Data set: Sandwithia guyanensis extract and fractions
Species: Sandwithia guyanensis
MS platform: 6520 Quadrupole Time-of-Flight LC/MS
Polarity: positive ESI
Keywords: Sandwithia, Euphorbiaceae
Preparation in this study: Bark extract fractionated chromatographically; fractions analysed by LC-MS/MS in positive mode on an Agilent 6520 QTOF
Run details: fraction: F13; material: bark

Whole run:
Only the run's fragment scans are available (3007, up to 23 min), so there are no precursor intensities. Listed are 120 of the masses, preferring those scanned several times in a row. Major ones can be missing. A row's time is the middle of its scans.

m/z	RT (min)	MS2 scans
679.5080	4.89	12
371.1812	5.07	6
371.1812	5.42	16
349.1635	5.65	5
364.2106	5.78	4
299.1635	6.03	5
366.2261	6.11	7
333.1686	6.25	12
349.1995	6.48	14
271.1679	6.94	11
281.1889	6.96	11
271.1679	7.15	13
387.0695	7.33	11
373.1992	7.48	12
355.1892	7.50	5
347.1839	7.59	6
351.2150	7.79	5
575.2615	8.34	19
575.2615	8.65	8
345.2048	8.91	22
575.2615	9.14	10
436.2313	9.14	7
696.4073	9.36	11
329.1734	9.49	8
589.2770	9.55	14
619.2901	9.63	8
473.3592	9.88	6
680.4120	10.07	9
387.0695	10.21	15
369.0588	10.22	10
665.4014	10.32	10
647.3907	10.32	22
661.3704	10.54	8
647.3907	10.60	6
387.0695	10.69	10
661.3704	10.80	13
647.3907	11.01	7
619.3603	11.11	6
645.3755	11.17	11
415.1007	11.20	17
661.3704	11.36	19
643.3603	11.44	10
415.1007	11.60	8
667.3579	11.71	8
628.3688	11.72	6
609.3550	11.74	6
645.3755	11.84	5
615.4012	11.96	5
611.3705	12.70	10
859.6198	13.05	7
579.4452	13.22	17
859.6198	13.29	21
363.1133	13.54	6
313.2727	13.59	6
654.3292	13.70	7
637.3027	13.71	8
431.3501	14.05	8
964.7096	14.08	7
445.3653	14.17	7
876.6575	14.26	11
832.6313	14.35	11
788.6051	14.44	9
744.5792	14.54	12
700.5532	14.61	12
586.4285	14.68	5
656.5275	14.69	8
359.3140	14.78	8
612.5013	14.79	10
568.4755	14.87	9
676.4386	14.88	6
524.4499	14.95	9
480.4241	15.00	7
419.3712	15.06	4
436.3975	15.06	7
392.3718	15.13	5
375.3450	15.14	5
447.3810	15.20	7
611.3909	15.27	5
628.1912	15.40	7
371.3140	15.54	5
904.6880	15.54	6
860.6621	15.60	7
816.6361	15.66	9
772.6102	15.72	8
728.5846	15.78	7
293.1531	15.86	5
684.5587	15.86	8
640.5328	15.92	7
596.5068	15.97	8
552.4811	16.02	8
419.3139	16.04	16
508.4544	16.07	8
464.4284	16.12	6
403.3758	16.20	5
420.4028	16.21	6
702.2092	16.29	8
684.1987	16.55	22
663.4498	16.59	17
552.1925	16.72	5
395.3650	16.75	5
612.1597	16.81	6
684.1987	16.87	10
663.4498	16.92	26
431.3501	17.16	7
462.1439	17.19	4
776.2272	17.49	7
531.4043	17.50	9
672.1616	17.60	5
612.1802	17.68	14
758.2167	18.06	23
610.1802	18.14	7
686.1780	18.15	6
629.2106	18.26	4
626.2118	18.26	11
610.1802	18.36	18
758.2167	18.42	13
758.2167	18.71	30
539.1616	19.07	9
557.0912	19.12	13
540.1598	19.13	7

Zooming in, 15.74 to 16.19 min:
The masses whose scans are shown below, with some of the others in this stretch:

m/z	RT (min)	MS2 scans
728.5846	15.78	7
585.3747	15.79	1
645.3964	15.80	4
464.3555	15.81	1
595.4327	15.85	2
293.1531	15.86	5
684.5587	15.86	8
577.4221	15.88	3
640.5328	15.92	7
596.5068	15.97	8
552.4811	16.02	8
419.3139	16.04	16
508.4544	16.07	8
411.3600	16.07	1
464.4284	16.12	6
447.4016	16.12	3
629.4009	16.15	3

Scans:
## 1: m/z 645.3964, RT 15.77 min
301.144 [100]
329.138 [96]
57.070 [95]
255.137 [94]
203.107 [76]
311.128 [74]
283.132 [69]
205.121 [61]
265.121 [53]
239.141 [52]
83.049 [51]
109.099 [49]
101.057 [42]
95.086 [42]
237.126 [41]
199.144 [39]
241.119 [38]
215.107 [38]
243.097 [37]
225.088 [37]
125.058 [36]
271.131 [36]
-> Tentative composition C37H57O9+. A better scan would help confirm this.

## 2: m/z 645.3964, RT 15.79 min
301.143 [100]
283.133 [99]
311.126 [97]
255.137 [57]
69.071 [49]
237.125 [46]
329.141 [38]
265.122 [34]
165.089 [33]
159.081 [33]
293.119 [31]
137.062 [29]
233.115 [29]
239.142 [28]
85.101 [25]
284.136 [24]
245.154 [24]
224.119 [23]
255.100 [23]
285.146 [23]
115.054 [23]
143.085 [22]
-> Tentative composition C37H57O9+.

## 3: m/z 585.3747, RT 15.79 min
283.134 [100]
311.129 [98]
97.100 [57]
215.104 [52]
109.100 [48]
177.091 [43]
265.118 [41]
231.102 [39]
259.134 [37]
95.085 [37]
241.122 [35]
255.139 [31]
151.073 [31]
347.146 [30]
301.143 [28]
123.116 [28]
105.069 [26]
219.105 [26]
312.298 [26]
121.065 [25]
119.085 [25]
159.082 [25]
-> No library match. Formula: undetermined. Small ions: 123.116 C9H15+, 121.065 C8H9O+, 119.085 C9H11+.

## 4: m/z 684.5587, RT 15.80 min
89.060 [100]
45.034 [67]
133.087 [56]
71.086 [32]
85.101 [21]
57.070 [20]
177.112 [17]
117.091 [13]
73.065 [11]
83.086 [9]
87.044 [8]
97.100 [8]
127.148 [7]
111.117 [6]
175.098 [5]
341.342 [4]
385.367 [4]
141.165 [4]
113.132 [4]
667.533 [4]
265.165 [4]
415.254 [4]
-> [M+NH4]+ of C36H74O10; a weak lead is CCCCCCCCCCCCCCCCCCOCCOCCOCCOCCOCCOCCOCCOCCOCCO or something close to it. Likely class: Organooxygen compounds.

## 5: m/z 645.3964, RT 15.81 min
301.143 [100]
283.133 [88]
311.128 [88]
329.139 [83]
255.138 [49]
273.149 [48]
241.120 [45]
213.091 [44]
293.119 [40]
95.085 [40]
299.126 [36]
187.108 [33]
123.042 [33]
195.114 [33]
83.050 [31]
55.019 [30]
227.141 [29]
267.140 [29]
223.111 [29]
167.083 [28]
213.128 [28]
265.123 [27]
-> Tentative composition C37H57O9+.

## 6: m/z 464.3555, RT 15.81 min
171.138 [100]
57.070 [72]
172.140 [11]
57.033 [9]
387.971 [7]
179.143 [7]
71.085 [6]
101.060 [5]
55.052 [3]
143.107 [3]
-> [M+NH4]+ of C24H46O7; probably Tetraethylene glycol di(2-ethylhexanoate), CCCCC(CC)C(=O)OCCOCCOCCOCCOC(=O)C(CC)CCCC or a near isomer.
Ranked candidates for C24H46O7 [M+NH4]+:
Tetraethylene glycol di(2-ethylhexanoate), CCCCC(CC)C(=O)OCCOCCOCCOCCOC(=O)C(CC)CCCC, p=0.36
something else, p=0.64

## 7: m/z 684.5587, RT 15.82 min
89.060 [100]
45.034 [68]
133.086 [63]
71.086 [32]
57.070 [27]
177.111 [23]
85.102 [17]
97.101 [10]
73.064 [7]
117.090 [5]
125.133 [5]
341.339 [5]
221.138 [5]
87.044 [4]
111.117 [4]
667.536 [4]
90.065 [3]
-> [M+NH4]+ of C36H74O10; a weak lead is CCCCCCCCCCCCCCCCCCOCCOCCOCCOCCOCCOCCOCCOCCOCCO or something close to it. Likely class: Organooxygen compounds.

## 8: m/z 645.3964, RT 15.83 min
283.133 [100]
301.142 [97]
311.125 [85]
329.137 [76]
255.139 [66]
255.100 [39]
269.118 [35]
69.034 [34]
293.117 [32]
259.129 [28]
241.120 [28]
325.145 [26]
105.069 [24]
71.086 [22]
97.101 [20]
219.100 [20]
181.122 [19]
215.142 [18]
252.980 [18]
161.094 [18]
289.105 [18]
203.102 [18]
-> Tentative composition C37H57O9+.

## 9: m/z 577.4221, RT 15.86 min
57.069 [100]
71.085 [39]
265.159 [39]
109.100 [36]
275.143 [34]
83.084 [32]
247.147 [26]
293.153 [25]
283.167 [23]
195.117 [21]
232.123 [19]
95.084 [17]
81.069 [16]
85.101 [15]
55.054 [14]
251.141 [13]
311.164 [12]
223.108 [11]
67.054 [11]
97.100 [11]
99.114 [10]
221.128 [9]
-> The ion is C38H57O4+.

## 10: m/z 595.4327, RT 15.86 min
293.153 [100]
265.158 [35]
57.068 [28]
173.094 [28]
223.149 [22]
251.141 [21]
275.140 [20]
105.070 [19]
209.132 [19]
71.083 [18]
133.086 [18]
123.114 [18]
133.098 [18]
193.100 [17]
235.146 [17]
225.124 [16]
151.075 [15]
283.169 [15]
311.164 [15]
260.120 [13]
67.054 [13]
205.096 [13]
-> Tentative composition C38H59O5+.

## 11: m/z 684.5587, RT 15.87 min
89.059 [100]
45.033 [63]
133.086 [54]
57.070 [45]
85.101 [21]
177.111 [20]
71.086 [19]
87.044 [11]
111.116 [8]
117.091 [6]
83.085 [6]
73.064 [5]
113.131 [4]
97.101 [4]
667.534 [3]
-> [M+NH4]+ of C36H74O10; a weak lead is CCCCCCCCCCCCCCCCCCOCCOCCOCCOCCOCCOCCOCCOCCOCCO or something close to it. Likely class: Organooxygen compounds.

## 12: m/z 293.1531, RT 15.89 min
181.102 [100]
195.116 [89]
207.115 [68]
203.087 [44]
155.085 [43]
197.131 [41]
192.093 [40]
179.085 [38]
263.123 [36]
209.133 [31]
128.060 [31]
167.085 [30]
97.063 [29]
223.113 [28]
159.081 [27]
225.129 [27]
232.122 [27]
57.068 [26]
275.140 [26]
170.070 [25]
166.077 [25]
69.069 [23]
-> Tentative composition C20H21O2+. May be an in-source fragment.

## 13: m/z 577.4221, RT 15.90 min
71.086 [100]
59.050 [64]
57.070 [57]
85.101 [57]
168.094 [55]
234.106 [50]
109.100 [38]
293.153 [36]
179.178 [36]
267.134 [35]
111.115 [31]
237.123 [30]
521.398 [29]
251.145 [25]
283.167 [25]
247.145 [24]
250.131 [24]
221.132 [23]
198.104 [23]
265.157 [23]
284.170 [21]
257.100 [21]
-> Tentative composition C38H57O4+. A better scan would help confirm this.

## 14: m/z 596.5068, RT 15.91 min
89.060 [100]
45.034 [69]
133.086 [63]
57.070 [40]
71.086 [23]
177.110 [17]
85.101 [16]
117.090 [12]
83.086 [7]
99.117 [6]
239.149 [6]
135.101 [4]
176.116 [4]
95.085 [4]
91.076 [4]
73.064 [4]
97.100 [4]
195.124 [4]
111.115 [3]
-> Likely formula C32H66O8 ([M+NH4]+, ion C32H70NO8+). Likely class: Organooxygen compounds.
Ranked candidates for C32H66O8 [M+NH4]+:
CCCCCCCCCCCCCCCCCCOCCOCCOCCOCCOCCOCCOCCO, p=0.46
something else, p=0.54

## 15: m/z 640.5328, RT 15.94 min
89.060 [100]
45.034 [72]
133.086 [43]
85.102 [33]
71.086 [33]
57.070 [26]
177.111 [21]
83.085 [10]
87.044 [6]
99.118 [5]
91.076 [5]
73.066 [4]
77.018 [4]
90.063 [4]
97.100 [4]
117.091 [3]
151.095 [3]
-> Likely formula C34H70O9 ([M+NH4]+, ion C34H74NO9+). Likely class: Organooxygen compounds.
Ranked candidates for C34H70O9 [M+NH4]+:
CCCCCCCCCCCCCCCCCCOCCOCCOCCOCCOCCOCCOCCOCCO, p=0.47
something else, p=0.53

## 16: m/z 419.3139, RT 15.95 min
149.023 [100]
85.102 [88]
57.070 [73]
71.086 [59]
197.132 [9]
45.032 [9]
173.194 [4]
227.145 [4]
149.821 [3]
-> [M+H]+ of C26H42O4; a weak lead is Diisononyl phthalate, CC(C)CCCCCCOC(=O)c1ccccc1C(=O)OCCCCCCC(C)C or something close to it. Likely class: Benzene and substituted derivatives. A better scan would help confirm this.

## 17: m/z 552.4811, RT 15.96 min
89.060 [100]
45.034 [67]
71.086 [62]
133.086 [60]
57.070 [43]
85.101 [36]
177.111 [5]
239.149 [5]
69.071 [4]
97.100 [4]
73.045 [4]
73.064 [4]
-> [M+NH4]+ of C30H62O7; a weak lead is CCCCCCCCCCCCCCCCCCOCCOCCOCCOCCOCCOCCO or something close to it. Likely class: Organooxygen compounds.

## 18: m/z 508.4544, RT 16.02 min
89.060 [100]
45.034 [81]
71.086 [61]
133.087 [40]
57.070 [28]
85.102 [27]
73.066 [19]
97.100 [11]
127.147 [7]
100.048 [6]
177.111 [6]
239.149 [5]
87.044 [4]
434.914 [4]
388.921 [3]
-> [M+NH4]+ of C28H58O6; a weak lead is 2-[2-[2-[2-(2-octadecoxyethoxy)ethoxy]ethoxy]ethoxy]ethanol, CCCCCCCCCCCCCCCCCCOCCOCCOCCOCCOCCO or something close to it.

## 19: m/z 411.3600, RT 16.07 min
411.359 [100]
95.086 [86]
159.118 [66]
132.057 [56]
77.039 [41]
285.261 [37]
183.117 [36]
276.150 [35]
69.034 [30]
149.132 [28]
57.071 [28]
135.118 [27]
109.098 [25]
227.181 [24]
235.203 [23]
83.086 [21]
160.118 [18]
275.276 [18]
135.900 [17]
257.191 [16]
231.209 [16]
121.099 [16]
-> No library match. Ranked ion formulas (unconfirmed): C29H47O+, score 0.74. Small ions: 159.118 C12H15+, 149.132 C11H17+, 95.086 C7H11+, 77.039 C6H5+, 69.034 C4H5O+.

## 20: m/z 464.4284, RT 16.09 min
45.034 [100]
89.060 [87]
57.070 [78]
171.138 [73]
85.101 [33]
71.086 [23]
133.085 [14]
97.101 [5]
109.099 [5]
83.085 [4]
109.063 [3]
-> [M+NH4]+ of C26H54O5; a weak lead is 2-[2-[2-(2-octadecoxyethoxy)ethoxy]ethoxy]ethanol, CCCCCCCCCCCCCCCCCCOCCOCCOCCOCCO or something close to it.

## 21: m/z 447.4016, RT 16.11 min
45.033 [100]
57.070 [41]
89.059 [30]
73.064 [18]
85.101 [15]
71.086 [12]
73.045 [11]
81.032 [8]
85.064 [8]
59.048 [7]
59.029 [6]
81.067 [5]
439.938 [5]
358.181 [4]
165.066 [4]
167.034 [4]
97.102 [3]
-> Comes out with scan 20, and the two masses fit one molecule, C26H54O5, as [M+NH4]+ there and [M+H]+ here. That would make the ion C26H55O5+.
Ranked candidates for C26H54O5 [M+H]+:
2-[2-[2-(2-octadecoxyethoxy)ethoxy]ethoxy]ethanol, CCCCCCCCCCCCCCCCCCOCCOCCOCCOCCO, p=0.24
2-[2-(2-methoxy-3-octadecoxypropoxy)ethoxy]ethanol, CCCCCCCCCCCCCCCCCCOCC(COCCOCCO)OC, p=0.04
something else, p=0.72

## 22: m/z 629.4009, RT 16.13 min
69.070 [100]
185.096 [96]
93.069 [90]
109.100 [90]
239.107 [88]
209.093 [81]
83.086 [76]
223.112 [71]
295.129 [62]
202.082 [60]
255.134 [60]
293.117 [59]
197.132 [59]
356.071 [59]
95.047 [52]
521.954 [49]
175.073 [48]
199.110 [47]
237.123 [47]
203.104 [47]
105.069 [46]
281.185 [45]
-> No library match. Formula: undetermined. Small ions: 105.069 C8H9+, 83.086 C6H11+, 69.070 C5H9+.

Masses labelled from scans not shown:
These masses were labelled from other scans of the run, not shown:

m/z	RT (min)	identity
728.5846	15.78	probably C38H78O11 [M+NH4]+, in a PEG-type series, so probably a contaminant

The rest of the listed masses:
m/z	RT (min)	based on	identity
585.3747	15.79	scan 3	unknown
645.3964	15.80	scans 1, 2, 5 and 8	tentatively C37H57O9+
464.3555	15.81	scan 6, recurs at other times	likely Tetraethylene glycol di(2-ethylhexanoate) or an isomer, C24H46O7 [M+NH4]+, usually a lab contaminant (perhaps background, or a peak's tail)
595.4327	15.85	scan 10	tentatively C38H59O5+
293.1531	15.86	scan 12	tentatively C20H21O2+
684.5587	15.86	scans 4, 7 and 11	tentatively CCCCCCCCCCCCCCCCCCOCCOCCOCCOCCOCCOCCOCCOCCOCCO or an isomer, C36H74O10 [M+NH4]+, usually a lab contaminant
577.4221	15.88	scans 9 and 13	C38H57O4+
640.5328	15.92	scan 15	probably C34H70O9 [M+NH4]+, in a PEG-type series, so probably a contaminant
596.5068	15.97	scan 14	probably C32H66O8 [M+NH4]+, in a PEG-type series, so probably a contaminant
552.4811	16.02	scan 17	tentatively CCCCCCCCCCCCCCCCCCOCCOCCOCCOCCOCCOCCO or an isomer, C30H62O7 [M+NH4]+, usually a lab contaminant
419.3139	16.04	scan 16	tentatively Diisononyl phthalate or an isomer, C26H42O4 [M+H]+, usually a lab contaminant
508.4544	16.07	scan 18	tentatively 2-[2-[2-[2-(2-octadecoxyethoxy)ethoxy]ethoxy]ethoxy]ethanol or an isomer, C28H58O6 [M+NH4]+, usually a lab contaminant
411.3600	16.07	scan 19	unknown
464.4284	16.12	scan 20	tentatively 2-[2-[2-(2-octadecoxyethoxy)ethoxy]ethoxy]ethanol or an isomer, C26H54O5 [M+NH4]+, usually a lab contaminant
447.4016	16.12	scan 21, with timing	probably [M+H]+ of the molecule that gives 464.4284 (C26H54O5), usually a lab contaminant
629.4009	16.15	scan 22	unknown

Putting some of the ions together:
- At 16.12 min, 2 masses probably come from one molecule, tentatively 2-[2-[2-(2-octadecoxyethoxy)ethoxy]ethoxy]ethanol or an isomer (C26H54O5), usually a lab contaminant: 464.4284 [M+NH4]+ and 447.4016 [M+H]+.